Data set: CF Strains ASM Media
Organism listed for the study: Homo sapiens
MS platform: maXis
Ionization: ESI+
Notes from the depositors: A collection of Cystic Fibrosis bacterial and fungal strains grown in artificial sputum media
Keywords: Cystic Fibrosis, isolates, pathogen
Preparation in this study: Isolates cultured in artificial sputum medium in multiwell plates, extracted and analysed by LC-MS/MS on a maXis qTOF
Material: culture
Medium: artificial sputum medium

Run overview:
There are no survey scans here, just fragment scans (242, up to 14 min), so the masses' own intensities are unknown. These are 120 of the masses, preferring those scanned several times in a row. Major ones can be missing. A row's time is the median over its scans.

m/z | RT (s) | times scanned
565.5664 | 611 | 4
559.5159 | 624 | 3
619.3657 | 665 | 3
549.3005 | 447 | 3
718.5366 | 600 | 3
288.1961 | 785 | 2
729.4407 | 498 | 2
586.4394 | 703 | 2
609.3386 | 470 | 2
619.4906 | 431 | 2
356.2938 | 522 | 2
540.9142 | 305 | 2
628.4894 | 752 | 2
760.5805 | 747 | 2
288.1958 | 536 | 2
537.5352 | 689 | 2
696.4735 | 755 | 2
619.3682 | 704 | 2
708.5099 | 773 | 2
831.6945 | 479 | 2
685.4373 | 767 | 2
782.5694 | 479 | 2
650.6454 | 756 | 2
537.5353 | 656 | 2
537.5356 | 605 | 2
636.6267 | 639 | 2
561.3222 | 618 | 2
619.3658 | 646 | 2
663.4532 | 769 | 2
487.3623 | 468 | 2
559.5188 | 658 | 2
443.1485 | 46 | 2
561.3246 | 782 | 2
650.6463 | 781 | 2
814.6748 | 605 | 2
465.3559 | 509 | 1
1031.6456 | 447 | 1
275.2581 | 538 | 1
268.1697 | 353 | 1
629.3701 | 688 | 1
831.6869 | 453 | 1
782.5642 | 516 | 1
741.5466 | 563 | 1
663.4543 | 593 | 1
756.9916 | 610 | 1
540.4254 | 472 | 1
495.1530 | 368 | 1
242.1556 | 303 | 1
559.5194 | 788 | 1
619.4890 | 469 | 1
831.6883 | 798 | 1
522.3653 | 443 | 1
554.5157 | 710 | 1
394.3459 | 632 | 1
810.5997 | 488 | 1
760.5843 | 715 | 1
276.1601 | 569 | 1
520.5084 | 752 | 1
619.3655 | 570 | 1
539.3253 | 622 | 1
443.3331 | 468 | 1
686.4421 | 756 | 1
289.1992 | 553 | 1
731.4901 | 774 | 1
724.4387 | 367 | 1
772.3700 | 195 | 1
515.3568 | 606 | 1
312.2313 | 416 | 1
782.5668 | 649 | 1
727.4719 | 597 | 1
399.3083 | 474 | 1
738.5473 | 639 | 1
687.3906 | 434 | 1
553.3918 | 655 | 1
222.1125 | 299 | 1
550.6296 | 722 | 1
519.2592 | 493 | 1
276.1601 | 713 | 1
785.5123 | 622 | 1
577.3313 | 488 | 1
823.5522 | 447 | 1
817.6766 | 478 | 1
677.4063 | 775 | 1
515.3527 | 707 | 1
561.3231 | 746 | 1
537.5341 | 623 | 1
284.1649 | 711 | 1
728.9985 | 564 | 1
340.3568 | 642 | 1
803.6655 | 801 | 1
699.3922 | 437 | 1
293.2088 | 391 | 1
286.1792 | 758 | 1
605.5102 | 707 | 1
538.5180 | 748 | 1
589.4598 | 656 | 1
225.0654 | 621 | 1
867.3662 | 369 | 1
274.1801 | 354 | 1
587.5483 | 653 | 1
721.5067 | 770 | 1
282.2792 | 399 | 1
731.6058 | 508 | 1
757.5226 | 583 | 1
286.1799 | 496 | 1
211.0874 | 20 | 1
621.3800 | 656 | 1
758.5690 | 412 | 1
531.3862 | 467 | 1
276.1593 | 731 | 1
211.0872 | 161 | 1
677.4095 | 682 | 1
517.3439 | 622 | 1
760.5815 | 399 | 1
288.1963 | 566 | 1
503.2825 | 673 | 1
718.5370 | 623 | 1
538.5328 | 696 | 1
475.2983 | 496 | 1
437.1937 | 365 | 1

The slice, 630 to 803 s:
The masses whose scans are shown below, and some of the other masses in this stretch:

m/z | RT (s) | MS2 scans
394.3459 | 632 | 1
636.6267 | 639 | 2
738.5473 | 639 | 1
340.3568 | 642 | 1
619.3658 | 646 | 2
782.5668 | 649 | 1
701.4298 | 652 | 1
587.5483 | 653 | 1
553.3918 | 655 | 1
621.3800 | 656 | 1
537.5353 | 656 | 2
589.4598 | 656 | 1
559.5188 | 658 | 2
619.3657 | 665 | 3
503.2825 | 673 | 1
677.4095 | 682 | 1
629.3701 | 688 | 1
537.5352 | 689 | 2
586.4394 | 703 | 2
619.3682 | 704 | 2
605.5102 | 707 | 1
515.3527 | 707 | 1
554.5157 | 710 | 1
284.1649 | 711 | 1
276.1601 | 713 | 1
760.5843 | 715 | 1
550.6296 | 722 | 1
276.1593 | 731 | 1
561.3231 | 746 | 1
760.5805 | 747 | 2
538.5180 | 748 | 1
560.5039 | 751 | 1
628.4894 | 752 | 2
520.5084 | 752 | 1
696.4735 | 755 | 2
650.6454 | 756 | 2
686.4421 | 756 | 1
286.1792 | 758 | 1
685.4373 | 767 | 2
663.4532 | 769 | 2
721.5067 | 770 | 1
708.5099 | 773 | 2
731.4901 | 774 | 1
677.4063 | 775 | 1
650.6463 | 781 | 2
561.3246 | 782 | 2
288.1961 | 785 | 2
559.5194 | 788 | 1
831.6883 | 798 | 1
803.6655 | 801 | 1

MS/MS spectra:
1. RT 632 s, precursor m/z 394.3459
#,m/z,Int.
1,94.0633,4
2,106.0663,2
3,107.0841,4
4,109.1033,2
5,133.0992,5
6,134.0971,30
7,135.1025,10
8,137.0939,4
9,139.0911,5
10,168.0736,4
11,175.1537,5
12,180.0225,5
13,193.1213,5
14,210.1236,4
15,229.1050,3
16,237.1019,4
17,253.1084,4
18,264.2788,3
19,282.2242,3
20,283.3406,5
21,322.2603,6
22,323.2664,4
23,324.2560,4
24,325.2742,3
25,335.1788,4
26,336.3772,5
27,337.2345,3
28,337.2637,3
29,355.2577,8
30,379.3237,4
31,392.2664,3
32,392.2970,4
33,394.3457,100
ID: Ion formula C28H44N+; adduct and structure open. This scan alone may not settle the call.

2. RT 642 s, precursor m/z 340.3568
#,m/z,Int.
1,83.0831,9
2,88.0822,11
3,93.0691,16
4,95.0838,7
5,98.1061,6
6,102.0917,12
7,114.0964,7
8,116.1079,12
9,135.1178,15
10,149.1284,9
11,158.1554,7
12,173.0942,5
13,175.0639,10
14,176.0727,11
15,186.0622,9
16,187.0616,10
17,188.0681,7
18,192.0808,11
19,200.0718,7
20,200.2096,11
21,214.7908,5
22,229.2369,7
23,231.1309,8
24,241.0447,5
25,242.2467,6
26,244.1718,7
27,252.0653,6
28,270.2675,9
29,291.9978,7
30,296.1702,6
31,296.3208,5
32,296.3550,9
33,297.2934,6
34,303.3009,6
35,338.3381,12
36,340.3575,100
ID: Best ion formula, uncertain: C22H46NO+. This scan alone may not settle the call.

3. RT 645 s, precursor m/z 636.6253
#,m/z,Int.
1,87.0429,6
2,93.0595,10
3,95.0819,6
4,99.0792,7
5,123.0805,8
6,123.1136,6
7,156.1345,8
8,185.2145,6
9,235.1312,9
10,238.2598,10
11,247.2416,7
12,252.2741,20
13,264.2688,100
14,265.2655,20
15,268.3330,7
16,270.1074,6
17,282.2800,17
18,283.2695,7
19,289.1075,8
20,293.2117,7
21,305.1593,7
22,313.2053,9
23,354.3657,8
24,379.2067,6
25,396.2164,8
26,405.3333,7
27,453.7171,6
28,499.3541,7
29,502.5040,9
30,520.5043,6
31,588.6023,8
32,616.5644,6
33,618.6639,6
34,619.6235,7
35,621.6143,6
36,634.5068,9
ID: Likely the lipid Cer 41:1;O2 (C41H81NO3, [M+H]+).
Fragment ions: m/z 87.0429 C4H7O2+ | m/z 99.0792 C6H11O+ | m/z 123.0805 C8H11O+ | m/z 247.2416 C18H31+ | m/z 264.2688 C18H34N+ | m/z 282.2800 C18H36NO+

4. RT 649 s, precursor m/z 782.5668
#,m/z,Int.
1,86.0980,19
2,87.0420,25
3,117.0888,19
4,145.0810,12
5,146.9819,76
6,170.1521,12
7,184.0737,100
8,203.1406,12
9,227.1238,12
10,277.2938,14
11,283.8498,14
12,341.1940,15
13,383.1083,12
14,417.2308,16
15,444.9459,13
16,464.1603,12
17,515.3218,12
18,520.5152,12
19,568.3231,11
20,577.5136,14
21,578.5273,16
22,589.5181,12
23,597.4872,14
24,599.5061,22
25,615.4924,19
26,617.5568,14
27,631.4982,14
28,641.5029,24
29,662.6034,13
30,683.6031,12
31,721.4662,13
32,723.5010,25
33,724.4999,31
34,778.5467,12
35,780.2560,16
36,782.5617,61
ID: Best ion formula, uncertain: C42H82NNaO8P+.
Fragment ions: m/z 146.9819 C2H5NaO4P+ | m/z 203.1406 C12H20NaO+ | m/z 227.1238 C10H20NaO4+ | m/z 782.5617 precursor

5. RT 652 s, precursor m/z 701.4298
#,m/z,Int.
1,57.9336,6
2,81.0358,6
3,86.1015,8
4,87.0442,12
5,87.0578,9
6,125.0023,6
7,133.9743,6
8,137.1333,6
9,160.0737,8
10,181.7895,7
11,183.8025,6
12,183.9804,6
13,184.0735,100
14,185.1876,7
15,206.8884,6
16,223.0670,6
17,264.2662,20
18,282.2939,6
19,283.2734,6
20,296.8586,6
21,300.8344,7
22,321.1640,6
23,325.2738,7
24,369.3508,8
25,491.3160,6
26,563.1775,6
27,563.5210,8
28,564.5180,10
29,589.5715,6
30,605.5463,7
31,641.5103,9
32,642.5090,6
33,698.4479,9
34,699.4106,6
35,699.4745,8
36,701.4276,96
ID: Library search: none. No formula scored well. Fragments with one fitting formula: 137.1333 C10H17+, 87.0442 C4H7O2+.

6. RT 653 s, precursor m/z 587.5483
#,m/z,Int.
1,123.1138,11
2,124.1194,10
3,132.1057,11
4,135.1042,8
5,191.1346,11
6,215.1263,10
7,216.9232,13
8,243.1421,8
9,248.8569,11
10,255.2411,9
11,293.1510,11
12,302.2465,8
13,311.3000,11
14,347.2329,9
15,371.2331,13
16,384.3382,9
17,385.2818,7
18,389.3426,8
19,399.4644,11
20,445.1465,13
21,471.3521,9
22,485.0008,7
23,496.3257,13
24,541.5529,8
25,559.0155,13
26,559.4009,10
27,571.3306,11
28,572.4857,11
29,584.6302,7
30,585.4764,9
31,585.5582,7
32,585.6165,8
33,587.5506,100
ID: Best ion formula, uncertain: C36H72N2NaO2+. This ion alone may not settle the call.

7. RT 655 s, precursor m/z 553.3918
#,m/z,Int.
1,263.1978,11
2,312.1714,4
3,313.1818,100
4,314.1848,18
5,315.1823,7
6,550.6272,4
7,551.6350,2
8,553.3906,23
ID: Likely formula C30H58O5S ([M+Na]+, ion C30H58NaO5S+).
Fragment ions: m/z 263.1978 C15H28NaO2+ | m/z 553.3906 precursor
Structure candidates for C30H58O5S [M+Na]+, most likely first: Didodecyl 3,3'-sulphinylbispropionate, CCCCCCCCCCCCOC(=O)CC[S+]([O-])CCC(=O)OCCCCCCCCCCCC 37% | other 63%

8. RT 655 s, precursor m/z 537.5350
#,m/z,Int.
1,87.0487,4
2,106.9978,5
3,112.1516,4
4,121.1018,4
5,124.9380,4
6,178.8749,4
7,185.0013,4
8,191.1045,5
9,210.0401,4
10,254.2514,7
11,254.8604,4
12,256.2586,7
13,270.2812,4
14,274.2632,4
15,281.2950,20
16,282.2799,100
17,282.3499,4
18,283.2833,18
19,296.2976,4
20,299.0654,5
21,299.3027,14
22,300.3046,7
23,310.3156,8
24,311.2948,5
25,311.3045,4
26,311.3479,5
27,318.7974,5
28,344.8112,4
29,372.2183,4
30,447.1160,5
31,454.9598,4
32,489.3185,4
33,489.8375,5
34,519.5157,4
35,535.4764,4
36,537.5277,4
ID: Likely formula C34H68N2O2 ([M+H]+, ion C34H69N2O2+).
Fragment ions: m/z 121.1018 C9H13+ | m/z 270.2812 C17H36NO+ | m/z 281.2950 C18H37N2+ | m/z 282.2799 C18H36NO+ | m/z 311.2948 C20H39O2+ | m/z 311.3045 C19H39N2O+
Structure candidates for C34H68N2O2 [M+H]+, most likely first: N-[2-(hexadecanoylamino)ethyl]hexadecanamide, CCCCCCCCCCCCCCCC(=O)NCCNC(=O)CCCCCCCCCCCCCCC 37% | 2-hexyl-N-[2-(2-hexyldecanoylamino)ethyl]decanamide, CCCCCCCCC(CCCCCC)C(=O)NCCNC(=O)C(CCCCCC)CCCCCCCC 4% | other 59%

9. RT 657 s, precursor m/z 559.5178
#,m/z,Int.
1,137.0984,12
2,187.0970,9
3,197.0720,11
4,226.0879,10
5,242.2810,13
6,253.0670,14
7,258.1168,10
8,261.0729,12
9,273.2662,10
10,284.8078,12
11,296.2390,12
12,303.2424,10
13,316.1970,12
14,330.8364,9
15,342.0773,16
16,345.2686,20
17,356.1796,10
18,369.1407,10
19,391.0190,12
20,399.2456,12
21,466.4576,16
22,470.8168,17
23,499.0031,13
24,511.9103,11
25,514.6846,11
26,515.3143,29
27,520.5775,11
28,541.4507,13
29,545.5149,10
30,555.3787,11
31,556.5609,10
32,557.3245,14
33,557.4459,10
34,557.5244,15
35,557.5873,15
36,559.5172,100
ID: Comes out with scan 8, and together they fit one molecule, C34H68N2O2, as [M+H]+ there and [M+Na]+ here. The ion is then C34H68N2NaO2+.

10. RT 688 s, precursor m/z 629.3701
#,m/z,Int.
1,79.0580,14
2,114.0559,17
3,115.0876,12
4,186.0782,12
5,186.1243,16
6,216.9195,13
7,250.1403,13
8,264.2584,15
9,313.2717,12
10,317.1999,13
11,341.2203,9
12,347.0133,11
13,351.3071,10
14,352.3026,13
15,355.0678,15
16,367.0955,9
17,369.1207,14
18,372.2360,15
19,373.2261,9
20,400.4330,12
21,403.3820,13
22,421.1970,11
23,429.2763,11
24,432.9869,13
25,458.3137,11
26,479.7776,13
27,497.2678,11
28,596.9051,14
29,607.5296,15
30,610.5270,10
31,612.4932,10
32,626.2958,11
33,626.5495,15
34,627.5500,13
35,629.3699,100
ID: Best ion formula, uncertain: C38H55NaO4P+. This ion alone may not settle the call.

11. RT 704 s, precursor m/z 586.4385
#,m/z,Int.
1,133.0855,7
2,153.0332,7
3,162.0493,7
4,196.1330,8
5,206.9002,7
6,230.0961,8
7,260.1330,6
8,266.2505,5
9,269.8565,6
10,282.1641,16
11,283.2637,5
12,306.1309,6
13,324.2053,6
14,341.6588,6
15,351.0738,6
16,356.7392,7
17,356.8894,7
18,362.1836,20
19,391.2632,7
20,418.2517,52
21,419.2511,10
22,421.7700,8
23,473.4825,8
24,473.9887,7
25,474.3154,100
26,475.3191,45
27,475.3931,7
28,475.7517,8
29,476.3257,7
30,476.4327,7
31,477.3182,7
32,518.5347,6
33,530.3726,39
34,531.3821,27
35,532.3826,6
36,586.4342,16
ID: Likely formula C36H60NO3P ([M+H]+, ion C36H61NO3P+). This scan alone may not settle the call.
Fragment ions: m/z 418.2517 C24H37NO3P+ (C12H24 lost) | m/z 474.3154 C28H45NO3P+ (C8H16 lost) | m/z 476.3257 C28H47NO3P+ (C8H14 lost) | m/z 530.3726 C32H53NO3P+ (C4H8 lost) | m/z 586.4342 precursor
Structure candidates for C36H60NO3P [M+H]+, most likely first: CCCCN(CCCC)P(=O)(Oc1ccc(C(C)(C)C)cc1C(C)(C)C)Oc1ccc(C(C)(C)C)cc1C(C)(C)C (in silico) 9% | CC(C)(C)c1cc(C(C)(C)C)c(OP(N)(=O)Oc2c(C(C)(C)C)cc(C(C)(C)C)cc2C(C)(C)C)c(C(C)(C)C)c1 (in silico) 3% | other 88%

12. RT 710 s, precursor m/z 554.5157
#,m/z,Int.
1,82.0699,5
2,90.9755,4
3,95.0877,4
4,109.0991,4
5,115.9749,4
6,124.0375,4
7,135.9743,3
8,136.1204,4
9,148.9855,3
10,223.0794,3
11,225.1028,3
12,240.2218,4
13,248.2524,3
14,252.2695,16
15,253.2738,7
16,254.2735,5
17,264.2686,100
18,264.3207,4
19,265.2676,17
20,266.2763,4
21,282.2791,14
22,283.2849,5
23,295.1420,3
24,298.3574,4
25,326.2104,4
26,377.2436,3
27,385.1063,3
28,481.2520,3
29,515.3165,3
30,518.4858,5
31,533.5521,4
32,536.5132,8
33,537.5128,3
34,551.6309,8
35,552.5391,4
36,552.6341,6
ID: Tentatively the lipid Cer 34:1;O3 (C34H67NO4, [M+H]+). This scan alone may not settle the call.
Fragment ions: m/z 252.2695 C17H34N+ | m/z 264.2686 C18H34N+ | m/z 282.2791 C18H36NO+

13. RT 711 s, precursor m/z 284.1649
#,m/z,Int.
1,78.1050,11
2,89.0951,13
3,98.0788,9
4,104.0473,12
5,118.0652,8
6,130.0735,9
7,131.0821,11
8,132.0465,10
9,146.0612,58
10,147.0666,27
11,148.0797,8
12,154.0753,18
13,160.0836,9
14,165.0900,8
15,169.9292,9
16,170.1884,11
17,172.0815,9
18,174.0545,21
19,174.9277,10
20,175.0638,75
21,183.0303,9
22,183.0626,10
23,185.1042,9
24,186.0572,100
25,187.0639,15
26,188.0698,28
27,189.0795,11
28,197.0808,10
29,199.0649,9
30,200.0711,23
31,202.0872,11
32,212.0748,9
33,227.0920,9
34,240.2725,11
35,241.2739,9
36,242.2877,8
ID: Likely formula C18H21NO2 ([M+H]+, ion C18H22NO2+).
Fragment ions: m/z 89.0951 C5H13O+ (C13H9NO lost) | m/z 118.0652 C8H8N+ (C10H14O2 lost) | m/z 146.0612 C9H8NO+ (C9H14O lost) | m/z 165.0900 C10H13O2+ (C8H9N lost) | m/z 174.0545 C10H8NO2+ (C8H14 lost) | m/z 188.0698 C11H10NO2+ (C7H12 lost) | m/z 200.0711 C12H10NO2+ (C6H12 lost) | m/z 202.0872 C12H12NO2+ (C6H10 lost)

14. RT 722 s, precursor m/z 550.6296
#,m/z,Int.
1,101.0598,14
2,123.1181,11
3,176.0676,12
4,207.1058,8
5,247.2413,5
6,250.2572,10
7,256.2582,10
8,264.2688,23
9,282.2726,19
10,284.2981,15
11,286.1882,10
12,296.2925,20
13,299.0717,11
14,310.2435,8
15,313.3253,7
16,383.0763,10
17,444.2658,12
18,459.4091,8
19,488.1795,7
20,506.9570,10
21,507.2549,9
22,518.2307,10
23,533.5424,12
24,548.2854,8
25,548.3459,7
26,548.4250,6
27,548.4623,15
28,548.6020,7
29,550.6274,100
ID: Best ion formula, uncertain: C38H80N+.

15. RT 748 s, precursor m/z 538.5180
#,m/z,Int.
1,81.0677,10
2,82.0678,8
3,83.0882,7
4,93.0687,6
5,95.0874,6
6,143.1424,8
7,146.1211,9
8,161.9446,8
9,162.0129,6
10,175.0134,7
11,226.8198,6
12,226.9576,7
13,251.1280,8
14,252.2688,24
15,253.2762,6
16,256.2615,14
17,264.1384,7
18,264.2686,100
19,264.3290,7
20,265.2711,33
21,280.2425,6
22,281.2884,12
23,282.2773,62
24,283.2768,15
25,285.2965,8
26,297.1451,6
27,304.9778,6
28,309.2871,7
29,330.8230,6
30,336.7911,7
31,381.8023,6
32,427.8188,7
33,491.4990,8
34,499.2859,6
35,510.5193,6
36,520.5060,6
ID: Cer 18:1;O2/16:0, C34H67NO3, [M+H]+; ceramide by its class-specific fragments.
Fragment ions: m/z 93.0687 C7H9+ | m/z 143.1424 C9H19O+ | m/z 252.2688 C17H34N+ | m/z 256.2615 C16H34NO+ | m/z 264.2686 C18H34N+ | m/z 282.2773 C18H36NO+ | m/z 520.5060 C34H66NO2+ (H2O lost)

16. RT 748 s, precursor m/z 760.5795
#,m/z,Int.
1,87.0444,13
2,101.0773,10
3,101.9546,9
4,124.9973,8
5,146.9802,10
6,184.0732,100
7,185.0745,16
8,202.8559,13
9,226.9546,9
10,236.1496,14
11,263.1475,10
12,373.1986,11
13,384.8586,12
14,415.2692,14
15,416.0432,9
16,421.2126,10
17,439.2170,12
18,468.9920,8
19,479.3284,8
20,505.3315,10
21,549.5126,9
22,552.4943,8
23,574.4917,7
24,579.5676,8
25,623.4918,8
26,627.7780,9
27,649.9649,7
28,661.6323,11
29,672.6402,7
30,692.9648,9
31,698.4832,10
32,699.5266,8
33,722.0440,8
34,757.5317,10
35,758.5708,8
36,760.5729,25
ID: Tentatively the lipid PC 34:1 (C42H82NO8P, [M+H]+). This scan alone may not settle the call.
Fragment ions: m/z 87.0444 C4H7O2+ | m/z 184.0732 C5H15NO4P+ | m/z 236.1496 C10H22NO5+ | m/z 505.3315 C26H50O7P+ | m/z 574.4917 C33H69NO4P+ (C9H14O4 lost) | m/z 699.5266 C40H76O7P+ (C2H7NO lost)

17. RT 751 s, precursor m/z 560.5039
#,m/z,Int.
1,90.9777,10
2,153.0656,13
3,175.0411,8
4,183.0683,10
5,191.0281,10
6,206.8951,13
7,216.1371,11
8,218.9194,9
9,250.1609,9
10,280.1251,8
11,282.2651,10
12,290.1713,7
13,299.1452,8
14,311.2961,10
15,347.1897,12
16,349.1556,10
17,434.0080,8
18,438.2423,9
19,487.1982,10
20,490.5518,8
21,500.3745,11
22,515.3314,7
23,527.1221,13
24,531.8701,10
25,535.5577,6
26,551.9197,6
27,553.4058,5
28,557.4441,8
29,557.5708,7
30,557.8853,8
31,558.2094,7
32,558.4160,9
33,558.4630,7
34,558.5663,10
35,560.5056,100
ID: Comes out with scan 15, and together they fit one molecule, C34H67NO3, as [M+H]+ there and [M+Na]+ here. So this ion is probably C34H67NNaO3+.

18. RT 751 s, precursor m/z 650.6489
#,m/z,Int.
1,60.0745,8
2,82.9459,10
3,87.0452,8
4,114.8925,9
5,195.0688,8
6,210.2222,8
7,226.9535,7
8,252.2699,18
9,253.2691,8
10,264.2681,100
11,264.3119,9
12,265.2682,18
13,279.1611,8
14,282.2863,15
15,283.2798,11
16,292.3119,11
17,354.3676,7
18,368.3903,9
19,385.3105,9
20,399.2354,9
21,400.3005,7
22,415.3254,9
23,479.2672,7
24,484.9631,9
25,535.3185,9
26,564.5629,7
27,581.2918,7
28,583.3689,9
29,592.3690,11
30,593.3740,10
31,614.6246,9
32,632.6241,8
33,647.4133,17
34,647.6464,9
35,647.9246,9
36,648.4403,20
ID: Tentatively the lipid Cer 42:1;O2 (C42H83NO3, [M+H]+).
Fragment ions: m/z 87.0452 C4H7O2+ | m/z 210.2222 C14H28N+ | m/z 252.2699 C17H34N+ | m/z 264.2681 C18H34N+ | m/z 368.3903 C24H50NO+ | m/z 614.6246 C42H80NO+ (2 H2O lost)

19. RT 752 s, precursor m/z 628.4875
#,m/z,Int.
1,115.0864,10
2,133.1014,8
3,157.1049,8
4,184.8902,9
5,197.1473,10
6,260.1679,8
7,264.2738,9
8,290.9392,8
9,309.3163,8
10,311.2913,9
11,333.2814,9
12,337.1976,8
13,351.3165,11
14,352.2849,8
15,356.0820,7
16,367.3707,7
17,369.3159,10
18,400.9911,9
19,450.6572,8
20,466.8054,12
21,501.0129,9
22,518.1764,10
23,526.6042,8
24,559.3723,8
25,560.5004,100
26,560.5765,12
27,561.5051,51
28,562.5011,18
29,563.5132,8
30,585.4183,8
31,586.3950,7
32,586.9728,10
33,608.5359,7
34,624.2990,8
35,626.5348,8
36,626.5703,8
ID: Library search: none. No formula scored well. Fragments with one fitting formula: 133.1014 C10H13+, 115.0864 C5H11N2O+.

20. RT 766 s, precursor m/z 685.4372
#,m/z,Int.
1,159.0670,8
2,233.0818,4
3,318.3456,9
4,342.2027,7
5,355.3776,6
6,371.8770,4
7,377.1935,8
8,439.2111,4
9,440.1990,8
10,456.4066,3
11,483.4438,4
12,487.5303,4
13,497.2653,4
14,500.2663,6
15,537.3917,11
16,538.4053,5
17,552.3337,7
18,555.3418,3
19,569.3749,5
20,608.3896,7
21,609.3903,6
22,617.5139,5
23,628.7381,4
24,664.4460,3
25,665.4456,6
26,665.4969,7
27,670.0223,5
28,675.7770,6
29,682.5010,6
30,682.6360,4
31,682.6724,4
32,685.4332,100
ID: Ion formula C42H63NaO4P+; adduct and structure open. This ion alone may not settle the call.

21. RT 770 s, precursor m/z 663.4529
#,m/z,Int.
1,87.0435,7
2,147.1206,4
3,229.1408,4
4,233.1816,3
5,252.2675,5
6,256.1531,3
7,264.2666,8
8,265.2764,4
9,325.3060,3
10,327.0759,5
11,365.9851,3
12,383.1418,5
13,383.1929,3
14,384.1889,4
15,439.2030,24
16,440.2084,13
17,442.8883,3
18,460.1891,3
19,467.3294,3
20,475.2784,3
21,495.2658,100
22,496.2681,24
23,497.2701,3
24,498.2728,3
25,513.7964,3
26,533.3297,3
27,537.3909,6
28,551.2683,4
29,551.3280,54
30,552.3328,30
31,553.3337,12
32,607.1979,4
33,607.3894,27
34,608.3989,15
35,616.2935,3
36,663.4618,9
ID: C42H63O4P, [M+H]+: Tris(2,4-di-tert-butylphenyl)phosphate or an isomer (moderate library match). CC(C)(C)c1ccc(OP(=O)(Oc2ccc(C(C)(C)C)cc2C(C)(C)C)Oc2ccc(C(C)(C)C)cc2C(C)(C)C)c(C(C)(C)C)c1.
Fragment ions: m/z 327.0759 C18H16O4P+ | m/z 383.1418 C22H24O4P+ | m/z 439.2030 C26H32O4P+ | m/z 495.2658 C30H40O4P+ (C12H24 lost) | m/z 551.3280 C34H48O4P+ (C8H16 lost) | m/z 607.3894 C38H56O4P+ (C4H8 lost) | m/z 663.4618 precursor

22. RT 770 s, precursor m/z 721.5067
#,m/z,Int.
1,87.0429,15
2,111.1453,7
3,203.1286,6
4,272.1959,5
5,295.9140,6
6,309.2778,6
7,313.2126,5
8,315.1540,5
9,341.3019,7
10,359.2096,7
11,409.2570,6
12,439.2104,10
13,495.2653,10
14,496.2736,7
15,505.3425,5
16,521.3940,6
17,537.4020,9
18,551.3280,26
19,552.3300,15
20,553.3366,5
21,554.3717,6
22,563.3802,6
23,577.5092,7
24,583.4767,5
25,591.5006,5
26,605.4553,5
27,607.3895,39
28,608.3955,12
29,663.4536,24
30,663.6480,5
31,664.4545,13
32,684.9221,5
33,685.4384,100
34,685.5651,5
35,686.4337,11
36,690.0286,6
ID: Best ion formula, uncertain: C44H70N2O4P+. This ion alone may not settle the call.

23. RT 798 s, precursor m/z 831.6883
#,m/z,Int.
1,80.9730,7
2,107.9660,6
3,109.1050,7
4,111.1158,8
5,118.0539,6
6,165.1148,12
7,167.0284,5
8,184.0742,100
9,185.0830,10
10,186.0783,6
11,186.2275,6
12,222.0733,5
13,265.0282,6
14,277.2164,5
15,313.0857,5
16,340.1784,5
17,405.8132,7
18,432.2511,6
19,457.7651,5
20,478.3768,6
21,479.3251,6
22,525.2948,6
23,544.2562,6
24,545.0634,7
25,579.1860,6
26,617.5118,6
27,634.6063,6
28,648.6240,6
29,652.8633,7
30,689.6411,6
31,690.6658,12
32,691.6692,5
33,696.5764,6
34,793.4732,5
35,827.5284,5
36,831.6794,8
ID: Best ion formula, uncertain: C47H96N2O7P+. This scan alone may not settle the call.
Fragment ions: m/z 80.9730 H2O3P+ | m/z 111.1158 C8H15+ | m/z 277.2164 C18H29O2+ | m/z 479.3251 C23H48N2O6P+

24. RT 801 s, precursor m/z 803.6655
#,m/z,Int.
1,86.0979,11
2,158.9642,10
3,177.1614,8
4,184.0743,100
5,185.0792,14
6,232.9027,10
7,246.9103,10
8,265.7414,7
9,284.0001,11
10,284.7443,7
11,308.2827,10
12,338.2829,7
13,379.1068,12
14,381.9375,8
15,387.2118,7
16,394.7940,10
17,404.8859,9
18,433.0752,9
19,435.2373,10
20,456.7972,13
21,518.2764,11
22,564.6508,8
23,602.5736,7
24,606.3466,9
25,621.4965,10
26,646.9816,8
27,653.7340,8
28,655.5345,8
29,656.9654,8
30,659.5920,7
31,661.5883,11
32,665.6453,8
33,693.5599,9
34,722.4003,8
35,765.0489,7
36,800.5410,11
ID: Best ion formula, uncertain: C45H92N2O7P+.
Fragment ions: m/z 621.4965 C33H70N2O6P+ (C12H22O lost) | m/z 655.5345 C34H76N2O7P+ (C11H16 lost) | m/z 661.5883 C39H82O5P+ (C6H10N2O2 lost)

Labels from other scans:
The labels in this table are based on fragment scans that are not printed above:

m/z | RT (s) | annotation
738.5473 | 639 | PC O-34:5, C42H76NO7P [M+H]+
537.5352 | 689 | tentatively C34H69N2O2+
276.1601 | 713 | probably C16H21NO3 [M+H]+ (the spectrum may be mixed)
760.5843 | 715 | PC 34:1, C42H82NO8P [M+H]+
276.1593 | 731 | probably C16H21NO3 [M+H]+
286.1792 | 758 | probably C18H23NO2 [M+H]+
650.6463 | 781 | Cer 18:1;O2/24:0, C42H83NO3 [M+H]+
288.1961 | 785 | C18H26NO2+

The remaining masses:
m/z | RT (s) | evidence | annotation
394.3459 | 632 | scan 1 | probably C28H44N+
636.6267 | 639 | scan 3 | likely Cer 41:1;O2, C41H81NO3 [M+H]+
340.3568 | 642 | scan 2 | tentatively C22H46NO+
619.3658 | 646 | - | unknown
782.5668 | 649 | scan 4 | tentatively C42H82NNaO8P+
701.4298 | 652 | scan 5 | unknown
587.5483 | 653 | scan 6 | tentatively C36H72N2NaO2+
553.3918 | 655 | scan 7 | probably C30H58O5S [M+Na]+
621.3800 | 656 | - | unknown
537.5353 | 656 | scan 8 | probably C34H68N2O2 [M+H]+
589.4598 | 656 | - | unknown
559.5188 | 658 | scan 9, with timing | probably [M+Na]+ of the molecule that gives 537.5353 (C34H68N2O2)
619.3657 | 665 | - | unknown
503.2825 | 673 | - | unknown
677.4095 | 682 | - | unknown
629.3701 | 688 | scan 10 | tentatively C38H55NaO4P+
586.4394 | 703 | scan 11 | probably C36H60NO3P [M+H]+
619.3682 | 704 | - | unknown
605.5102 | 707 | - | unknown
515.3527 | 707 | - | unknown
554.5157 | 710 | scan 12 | tentatively Cer 34:1;O3, C34H67NO4 [M+H]+
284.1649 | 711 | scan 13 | probably C18H21NO2 [M+H]+
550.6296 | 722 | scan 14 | tentatively C38H80N+
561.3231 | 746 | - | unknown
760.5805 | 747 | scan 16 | tentatively PC 34:1, C42H82NO8P [M+H]+
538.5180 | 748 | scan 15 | Cer 18:1;O2/16:0, C34H67NO3 [M+H]+
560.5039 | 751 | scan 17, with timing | probably [M+Na]+ of the molecule that gives 538.5180 (Cer 18:1;O2/16:0)
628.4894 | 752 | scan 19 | unknown
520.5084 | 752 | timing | probably [M+H-H2O]+ of the molecule that gives 538.5180 (Cer 18:1;O2/16:0)
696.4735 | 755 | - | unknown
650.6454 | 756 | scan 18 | tentatively Cer 42:1;O2, C42H83NO3 [M+H]+
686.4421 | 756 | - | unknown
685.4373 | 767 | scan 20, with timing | probably [M+Na]+ of the molecule that gives 663.4532 (tentatively Tris(2,4-di-tert-butylphenyl)phosphate or an isomer), usually a lab contaminant
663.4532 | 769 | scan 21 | tentatively Tris(2,4-di-tert-butylphenyl)phosphate or an isomer, C42H63O4P [M+H]+, usually a lab contaminant
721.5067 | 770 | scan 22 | tentatively C44H70N2O4P+
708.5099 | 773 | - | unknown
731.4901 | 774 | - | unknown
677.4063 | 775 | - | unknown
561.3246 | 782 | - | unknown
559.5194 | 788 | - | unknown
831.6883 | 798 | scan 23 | tentatively C47H96N2O7P+
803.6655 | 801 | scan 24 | tentatively C45H92N2O7P+

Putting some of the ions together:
- At 656 s, 2 masses probably come from one molecule, C34H68N2O2: 537.5353 [M+H]+ and 559.5188 [M+Na]+.
- At 748 s, 3 masses probably come from one molecule, Cer 18:1;O2/16:0 (C34H67NO3): 538.5180 [M+H]+, 560.5039 [M+Na]+ and 520.5084 [M+H-H2O]+.
- At 769 s, 2 masses probably come from one molecule, tentatively Tris(2,4-di-tert-butylphenyl)phosphate or an isomer (C42H63O4P), usually a lab contaminant: 663.4532 [M+H]+ and 685.4373 [M+Na]+.